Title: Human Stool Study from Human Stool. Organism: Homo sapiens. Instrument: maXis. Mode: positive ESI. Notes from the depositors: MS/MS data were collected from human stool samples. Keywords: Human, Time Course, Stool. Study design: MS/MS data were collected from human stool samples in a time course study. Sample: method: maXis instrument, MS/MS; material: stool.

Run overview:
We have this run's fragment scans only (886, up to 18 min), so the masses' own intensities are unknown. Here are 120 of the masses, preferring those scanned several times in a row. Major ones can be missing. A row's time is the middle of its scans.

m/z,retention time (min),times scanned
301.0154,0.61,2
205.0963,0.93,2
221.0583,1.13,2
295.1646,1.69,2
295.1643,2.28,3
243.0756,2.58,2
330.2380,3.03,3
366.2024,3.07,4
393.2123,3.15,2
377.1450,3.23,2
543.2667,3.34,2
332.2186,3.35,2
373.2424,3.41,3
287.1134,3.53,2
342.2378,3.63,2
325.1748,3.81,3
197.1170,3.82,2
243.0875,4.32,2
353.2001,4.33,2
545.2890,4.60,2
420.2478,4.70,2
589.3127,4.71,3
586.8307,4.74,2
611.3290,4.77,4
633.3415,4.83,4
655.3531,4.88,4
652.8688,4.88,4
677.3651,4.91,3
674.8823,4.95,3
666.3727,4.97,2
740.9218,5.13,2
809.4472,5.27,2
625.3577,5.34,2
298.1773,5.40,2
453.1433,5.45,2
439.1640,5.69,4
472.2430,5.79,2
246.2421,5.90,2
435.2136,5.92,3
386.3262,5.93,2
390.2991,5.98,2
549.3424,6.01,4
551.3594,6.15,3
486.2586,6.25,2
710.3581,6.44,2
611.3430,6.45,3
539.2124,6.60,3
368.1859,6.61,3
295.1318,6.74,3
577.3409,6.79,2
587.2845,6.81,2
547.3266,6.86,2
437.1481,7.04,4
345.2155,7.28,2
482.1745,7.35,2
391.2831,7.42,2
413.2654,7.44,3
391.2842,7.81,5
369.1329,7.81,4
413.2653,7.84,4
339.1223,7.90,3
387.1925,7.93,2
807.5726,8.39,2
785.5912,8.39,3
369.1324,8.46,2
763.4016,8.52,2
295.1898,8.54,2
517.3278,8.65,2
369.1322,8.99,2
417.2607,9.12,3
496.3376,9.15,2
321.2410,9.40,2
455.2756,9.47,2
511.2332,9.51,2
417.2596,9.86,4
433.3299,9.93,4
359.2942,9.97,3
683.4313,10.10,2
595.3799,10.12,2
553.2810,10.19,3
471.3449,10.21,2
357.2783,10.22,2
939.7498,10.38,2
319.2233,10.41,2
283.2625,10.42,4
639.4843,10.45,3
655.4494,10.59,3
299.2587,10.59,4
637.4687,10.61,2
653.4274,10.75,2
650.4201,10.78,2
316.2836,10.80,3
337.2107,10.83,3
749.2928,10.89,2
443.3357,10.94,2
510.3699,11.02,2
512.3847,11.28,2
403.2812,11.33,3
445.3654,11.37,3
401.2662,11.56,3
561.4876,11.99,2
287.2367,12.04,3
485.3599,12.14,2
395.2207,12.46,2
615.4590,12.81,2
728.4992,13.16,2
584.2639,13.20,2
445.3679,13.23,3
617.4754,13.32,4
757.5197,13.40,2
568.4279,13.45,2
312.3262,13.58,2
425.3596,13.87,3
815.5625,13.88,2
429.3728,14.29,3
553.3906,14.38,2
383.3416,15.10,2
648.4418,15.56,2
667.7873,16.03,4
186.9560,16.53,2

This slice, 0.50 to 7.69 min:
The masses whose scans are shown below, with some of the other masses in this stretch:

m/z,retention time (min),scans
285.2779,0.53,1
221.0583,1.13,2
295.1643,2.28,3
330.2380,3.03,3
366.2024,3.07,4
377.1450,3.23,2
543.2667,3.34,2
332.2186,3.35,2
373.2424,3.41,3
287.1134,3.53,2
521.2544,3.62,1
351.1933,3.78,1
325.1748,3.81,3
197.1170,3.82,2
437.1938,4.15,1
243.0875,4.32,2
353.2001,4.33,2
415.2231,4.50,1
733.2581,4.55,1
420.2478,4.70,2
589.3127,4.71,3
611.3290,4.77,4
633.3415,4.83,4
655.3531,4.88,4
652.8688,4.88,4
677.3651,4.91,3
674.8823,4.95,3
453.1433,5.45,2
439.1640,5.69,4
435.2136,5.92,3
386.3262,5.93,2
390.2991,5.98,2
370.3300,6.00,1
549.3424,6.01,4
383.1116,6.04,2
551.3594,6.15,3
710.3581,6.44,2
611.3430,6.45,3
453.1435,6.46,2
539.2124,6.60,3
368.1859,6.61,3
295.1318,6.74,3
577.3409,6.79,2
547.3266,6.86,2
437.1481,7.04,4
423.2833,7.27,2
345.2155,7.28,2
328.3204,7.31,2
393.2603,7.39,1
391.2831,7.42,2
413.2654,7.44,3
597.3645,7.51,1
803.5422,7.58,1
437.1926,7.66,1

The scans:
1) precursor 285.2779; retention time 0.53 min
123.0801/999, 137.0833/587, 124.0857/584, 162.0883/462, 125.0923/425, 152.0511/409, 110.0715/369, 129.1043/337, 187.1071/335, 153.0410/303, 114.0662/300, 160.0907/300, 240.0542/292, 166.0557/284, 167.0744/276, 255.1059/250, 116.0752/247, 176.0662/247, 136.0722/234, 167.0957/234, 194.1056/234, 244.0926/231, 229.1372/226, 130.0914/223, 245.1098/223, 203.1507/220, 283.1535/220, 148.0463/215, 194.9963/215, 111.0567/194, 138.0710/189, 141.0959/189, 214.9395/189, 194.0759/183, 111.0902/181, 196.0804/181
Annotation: Best ion formula, uncertain: C18H37O2+. Much of the strong signal is not assigned to this ion.

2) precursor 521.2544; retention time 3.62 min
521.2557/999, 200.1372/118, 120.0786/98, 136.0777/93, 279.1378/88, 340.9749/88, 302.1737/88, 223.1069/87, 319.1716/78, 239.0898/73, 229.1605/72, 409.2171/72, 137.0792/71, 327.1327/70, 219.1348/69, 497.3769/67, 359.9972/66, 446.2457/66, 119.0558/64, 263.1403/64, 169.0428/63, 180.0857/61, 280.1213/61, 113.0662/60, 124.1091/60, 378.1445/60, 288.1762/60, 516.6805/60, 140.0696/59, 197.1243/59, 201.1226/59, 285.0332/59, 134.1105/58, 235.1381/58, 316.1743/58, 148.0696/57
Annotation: Best ion formula, uncertain: C22H42NaO12+. Another ion of the same compound would help confirm this.

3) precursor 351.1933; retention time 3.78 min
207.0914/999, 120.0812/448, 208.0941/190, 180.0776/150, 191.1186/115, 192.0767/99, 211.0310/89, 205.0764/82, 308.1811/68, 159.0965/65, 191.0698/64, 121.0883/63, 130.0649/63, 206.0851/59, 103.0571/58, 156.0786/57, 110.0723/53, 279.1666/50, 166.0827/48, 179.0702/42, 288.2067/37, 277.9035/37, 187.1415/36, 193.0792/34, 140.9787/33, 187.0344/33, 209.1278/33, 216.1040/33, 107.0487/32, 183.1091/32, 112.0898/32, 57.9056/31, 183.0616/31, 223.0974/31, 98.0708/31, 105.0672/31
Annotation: Ion C19H23N6O+, likely [M+H]+ of C19H22N6O; structure open. A better scan would help confirm this. Confidence 0.74.
Possible structures for C19H22N6O [M+H]+ (probability): CC(C)C(NCc1ccc(-c2ccccc2-c2nn[nH]n2)cc1)C(N)=O (in silico) 0.12; not listed 0.88

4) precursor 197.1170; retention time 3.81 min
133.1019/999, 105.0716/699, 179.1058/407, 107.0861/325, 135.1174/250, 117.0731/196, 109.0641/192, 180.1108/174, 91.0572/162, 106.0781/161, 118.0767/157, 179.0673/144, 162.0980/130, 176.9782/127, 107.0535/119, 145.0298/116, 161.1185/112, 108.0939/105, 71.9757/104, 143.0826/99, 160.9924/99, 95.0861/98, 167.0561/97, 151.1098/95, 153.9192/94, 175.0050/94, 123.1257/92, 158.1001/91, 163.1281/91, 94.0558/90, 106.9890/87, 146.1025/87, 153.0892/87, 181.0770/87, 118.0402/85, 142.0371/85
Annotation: Tentatively Loliolide, CC1(C)CC(O)CC2(C)OC(=O)C=C12 (C11H16O3, [M+H]+). Confidence 0.56.
Possible structures for C11H16O3 [M+H]+ (probability): Loliolide, CC1(C)CC(O)CC2(C)OC(=O)C=C12 0.56; not listed 0.44

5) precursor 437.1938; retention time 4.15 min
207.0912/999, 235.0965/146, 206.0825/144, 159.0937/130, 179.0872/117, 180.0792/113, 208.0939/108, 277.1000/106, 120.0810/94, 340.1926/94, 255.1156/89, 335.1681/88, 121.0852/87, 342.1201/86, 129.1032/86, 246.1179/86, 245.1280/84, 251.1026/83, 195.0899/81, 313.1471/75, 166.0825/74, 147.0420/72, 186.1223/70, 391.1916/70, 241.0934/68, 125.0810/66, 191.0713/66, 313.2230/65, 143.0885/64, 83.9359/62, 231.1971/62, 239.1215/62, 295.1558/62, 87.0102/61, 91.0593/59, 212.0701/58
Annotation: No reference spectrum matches. No formula scored well. Low-mass fragments fit 129.1032 C6H13N2O+, 121.0852 C5H13O3+, 120.0810 C8H10N+.

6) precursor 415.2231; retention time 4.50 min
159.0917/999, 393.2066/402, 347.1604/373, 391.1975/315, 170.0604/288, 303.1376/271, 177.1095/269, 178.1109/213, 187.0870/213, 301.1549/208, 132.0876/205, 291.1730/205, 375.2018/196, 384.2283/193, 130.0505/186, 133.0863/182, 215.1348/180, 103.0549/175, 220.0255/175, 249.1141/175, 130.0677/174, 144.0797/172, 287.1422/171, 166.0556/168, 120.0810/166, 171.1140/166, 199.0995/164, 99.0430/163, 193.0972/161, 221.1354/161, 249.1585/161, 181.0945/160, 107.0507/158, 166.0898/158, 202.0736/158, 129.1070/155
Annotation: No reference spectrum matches. No formula scored well. Precursor loses C5H8 to 347.1604. Low-mass fragments fit 159.0917 C10H11N2+, 130.0505 C5H8NO3+, 120.0810 C8H10N+, 107.0507 C7H7O+, 103.0549 C8H7+.

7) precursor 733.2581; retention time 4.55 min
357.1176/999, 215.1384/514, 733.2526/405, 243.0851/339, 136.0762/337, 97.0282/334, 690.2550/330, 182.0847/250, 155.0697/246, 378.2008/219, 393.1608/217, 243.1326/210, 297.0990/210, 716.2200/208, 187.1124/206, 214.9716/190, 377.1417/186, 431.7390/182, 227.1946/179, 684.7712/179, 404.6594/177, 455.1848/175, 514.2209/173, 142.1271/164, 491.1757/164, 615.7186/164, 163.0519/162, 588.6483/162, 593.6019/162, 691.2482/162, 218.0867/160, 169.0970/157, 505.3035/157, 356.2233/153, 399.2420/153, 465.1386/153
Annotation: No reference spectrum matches. No formula scored well. Precursor loses C2H2O to 691.2482, HNCO to 690.2550.

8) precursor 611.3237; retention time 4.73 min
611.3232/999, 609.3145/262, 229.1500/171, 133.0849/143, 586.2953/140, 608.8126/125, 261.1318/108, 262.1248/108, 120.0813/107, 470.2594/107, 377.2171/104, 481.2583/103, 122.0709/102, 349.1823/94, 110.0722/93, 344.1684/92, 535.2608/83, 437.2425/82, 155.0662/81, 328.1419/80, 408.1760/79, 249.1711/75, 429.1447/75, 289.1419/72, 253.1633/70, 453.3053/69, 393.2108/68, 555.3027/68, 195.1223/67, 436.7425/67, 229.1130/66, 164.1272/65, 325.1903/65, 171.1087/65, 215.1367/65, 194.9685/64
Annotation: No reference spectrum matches. No formula scored well. Low-mass fragments fit 164.1272 C7H18NO3+, 120.0813 C8H10N+.

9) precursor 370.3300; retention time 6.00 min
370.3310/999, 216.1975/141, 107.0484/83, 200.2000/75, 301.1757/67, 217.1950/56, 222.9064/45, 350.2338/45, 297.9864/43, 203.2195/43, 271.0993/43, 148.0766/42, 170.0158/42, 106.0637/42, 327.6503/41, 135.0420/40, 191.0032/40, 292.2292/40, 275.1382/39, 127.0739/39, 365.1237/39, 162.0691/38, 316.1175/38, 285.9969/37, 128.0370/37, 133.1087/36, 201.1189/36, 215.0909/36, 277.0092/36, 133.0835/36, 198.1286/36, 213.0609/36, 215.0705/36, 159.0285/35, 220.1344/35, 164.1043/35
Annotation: Best ion formula, uncertain: C22H44NO3+.

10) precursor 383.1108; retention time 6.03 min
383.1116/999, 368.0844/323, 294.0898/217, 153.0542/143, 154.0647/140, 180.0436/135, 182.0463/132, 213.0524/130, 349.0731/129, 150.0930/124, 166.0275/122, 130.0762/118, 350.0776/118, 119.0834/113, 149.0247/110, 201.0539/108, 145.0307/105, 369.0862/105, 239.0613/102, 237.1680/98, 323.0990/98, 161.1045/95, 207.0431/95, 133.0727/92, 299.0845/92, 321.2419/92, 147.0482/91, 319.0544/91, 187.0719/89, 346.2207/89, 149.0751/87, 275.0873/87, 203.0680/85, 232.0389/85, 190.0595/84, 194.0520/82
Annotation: The ion is C21H19O7+. A better scan would help confirm this.

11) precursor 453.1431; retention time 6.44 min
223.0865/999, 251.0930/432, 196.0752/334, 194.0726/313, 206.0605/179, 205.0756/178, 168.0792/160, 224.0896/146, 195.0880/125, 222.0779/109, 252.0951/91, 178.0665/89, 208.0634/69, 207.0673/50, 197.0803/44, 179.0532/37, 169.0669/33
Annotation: Ion C22H22ClN6O3+, likely [M+H]+ of C22H21ClN6O3; structure open. Confidence 0.94. Class: Benzene and substituted derivatives.
Possible structures for C22H21ClN6O3 [M+H]+ (probability): CCCCc1nc(Cl)c(C(=O)O)n1Cc1ccc(-c2ccccc2-c2nn[nH]n2)c(O)c1 (in silico) 0.09; CCCCc1nc(Cl)c(C(=O)O)n1Cc1ccc(-c2ccc(O)cc2-c2nn[nH]n2)cc1 0.08; CCCCc1nc(Cl)c(C(=O)O)n1Cc1ccc(-c2cc(O)ccc2-c2nn[nH]n2)cc1 (in silico) 0.04; not listed 0.79

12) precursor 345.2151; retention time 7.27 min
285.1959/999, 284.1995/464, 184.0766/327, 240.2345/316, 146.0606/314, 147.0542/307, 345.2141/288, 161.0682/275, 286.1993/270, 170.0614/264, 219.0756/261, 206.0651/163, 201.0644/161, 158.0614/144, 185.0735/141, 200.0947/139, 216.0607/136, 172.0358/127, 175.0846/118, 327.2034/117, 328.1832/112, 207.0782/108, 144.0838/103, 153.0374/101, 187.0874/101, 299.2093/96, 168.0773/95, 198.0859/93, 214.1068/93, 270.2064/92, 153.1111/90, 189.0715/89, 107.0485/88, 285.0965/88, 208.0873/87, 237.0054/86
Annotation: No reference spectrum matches. No formula scored well. Precursor loses C2H4O2 to 285.1959.

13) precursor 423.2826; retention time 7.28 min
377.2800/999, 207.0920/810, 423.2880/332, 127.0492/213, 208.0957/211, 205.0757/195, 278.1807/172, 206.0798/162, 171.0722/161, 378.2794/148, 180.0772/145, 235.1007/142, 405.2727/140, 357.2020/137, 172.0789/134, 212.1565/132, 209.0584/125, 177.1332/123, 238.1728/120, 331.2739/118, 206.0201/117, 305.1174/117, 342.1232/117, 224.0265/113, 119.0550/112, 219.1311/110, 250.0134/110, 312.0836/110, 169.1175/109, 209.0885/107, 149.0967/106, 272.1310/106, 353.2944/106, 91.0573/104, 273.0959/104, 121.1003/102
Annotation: Best ion formula, uncertain: C23H39N2O5+. A better scan would help confirm this. Confidence 0.79.
Possible structures for C23H38N2O5 [M+H]+ (probability): NMT1 inhibitor B13, CCCCCCCCCCCCCC(=O)NC(CO)C(O)c1ccc([N+](=O)[O-])cc1 0.10; CCC1CCCCCCOc2ccnc(c2)CC(O)(C(=O)O)C(N)COCCCC1 0.03; not listed 0.87

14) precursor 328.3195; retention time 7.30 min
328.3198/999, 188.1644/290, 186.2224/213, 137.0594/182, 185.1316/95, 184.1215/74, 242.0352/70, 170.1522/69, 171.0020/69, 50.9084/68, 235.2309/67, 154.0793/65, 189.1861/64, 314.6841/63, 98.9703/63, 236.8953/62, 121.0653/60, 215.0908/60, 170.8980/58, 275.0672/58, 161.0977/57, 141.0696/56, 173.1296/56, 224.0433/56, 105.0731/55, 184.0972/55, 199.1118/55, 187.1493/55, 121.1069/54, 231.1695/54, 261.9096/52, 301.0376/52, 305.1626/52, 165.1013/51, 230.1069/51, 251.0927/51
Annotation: Best ion formula, uncertain: C20H42NO2+.

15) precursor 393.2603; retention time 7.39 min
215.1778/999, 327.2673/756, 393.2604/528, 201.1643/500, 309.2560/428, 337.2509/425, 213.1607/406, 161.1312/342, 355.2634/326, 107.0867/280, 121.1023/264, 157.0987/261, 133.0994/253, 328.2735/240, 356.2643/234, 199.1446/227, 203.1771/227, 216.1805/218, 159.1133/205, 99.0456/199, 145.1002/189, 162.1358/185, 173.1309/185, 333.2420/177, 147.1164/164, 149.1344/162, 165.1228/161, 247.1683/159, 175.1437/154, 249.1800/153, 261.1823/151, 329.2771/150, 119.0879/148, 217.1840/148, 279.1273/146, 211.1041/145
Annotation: Best ion formula, uncertain: C21H38NaO5+.

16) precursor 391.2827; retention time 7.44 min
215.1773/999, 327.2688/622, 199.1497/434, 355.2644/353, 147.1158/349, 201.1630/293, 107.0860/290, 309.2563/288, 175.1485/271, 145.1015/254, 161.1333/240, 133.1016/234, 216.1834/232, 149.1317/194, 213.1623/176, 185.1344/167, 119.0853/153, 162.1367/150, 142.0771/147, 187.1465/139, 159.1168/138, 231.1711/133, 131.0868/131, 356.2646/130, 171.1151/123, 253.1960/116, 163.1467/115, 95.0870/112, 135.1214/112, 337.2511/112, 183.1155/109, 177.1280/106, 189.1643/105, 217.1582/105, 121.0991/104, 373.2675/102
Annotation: The ion is C24H39O4+. Confidence 1.00. Class: Steroids and steroid derivatives.

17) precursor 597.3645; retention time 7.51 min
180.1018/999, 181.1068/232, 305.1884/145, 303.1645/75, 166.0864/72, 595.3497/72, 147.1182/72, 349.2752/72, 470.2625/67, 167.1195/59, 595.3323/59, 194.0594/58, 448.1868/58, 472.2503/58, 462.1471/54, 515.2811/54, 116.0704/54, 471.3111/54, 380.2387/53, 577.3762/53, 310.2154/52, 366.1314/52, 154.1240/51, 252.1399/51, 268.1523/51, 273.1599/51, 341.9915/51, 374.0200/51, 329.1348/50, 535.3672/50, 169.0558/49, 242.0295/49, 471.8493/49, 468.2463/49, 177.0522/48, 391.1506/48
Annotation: Tentatively Stercobilinogen, CCC1C(=O)NC(Cc2[nH]c(Cc3[nH]c(CC4NC(=O)C(C)C4CC)c(C)c3CCC(=O)O)c(CCC(=O)O)c2C)C1C (C33H48N4O6, [M+H]+). Confidence 0.63. Class: Tetrapyrroles and derivatives. A better scan would help confirm this.
Possible structures for C33H48N4O6 [M+H]+ (probability): Stercobilinogen, CCC1C(=O)NC(Cc2[nH]c(Cc3[nH]c(CC4NC(=O)C(C)C4CC)c(C)c3CCC(=O)O)c(CCC(=O)O)c2C)C1C 0.63; not listed 0.37

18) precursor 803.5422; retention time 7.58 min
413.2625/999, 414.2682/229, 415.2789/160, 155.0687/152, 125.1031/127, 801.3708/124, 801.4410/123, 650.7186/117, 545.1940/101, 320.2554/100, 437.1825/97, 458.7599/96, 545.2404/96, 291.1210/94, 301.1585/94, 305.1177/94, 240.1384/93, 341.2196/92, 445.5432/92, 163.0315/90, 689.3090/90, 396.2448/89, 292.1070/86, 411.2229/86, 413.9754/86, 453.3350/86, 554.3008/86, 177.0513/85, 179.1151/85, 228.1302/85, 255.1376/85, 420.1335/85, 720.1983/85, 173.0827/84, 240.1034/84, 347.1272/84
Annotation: Best ion formula, uncertain: C48H76NaO8+.

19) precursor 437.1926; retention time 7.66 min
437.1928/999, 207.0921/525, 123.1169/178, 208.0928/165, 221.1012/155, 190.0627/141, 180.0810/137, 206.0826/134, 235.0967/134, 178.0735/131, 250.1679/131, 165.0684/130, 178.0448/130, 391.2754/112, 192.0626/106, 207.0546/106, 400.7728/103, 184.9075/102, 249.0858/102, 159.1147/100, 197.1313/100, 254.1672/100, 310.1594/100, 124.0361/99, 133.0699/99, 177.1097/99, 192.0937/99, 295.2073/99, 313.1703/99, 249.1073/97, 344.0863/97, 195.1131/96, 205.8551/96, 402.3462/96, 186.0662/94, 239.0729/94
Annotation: Best ion formula, uncertain: C24H30NaO6+. A better scan would help confirm this.

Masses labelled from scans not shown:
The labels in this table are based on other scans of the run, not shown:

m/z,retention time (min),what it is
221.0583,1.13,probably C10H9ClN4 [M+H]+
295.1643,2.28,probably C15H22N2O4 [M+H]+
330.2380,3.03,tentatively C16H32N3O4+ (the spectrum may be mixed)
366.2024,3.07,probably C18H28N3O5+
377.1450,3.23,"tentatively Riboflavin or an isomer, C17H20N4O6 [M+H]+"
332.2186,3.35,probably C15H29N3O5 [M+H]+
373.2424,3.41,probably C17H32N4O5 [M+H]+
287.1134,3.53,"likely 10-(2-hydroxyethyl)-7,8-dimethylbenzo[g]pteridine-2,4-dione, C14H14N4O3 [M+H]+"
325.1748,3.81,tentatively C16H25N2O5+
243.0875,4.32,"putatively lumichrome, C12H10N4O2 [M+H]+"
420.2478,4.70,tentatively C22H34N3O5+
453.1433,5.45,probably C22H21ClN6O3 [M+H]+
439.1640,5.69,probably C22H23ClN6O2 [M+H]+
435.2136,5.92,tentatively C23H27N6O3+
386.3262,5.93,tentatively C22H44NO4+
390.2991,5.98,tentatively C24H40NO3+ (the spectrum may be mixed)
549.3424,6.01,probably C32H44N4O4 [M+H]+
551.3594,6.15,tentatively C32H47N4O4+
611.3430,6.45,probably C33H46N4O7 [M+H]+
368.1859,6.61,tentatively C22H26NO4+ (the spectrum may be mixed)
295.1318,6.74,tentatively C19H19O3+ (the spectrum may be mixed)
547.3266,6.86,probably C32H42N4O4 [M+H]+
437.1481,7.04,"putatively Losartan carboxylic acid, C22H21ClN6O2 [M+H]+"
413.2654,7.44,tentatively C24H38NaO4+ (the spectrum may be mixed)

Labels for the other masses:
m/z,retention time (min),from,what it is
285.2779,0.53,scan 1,tentatively C18H37O2+ (the spectrum may be mixed)
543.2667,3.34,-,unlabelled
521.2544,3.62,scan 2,tentatively C22H42NaO12+
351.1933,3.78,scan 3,probably C19H22N6O [M+H]+
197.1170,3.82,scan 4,"tentatively Loliolide, C11H16O3 [M+H]+"
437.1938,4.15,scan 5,unlabelled
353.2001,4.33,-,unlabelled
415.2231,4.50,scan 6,unlabelled
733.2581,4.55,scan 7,unlabelled
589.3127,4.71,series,"likely a PEG-type polymer or detergent, one of a series with steps of C2H4O"
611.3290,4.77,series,"likely a PEG-type polymer or detergent, one of a series with steps of C2H4O"
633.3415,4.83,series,"likely a PEG-type polymer or detergent, one of a series with steps of C2H4O"
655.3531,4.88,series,"likely a PEG-type polymer or detergent, one of a series with steps of C2H4O"
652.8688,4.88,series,"likely a PEG-type polymer or detergent, one of a series with steps of C2H4O"
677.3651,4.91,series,"likely a PEG-type polymer or detergent, one of a series with steps of C2H4O"
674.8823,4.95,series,"likely a PEG-type polymer or detergent, one of a series with steps of C2H4O"
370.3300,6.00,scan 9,tentatively C22H44NO3+
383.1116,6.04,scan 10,probably C21H19O7+
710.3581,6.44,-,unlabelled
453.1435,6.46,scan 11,probably C22H21ClN6O3 [M+H]+
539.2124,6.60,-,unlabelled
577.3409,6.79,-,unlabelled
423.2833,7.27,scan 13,tentatively C23H39N2O5+
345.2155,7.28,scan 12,unlabelled
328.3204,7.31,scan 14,tentatively C20H42NO2+
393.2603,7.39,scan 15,tentatively C21H38NaO5+
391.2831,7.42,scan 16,C24H39O4+
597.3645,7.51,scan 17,"tentatively Stercobilinogen, C33H48N4O6 [M+H]+"
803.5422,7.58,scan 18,tentatively C48H76NaO8+
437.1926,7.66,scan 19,tentatively C24H30NaO6+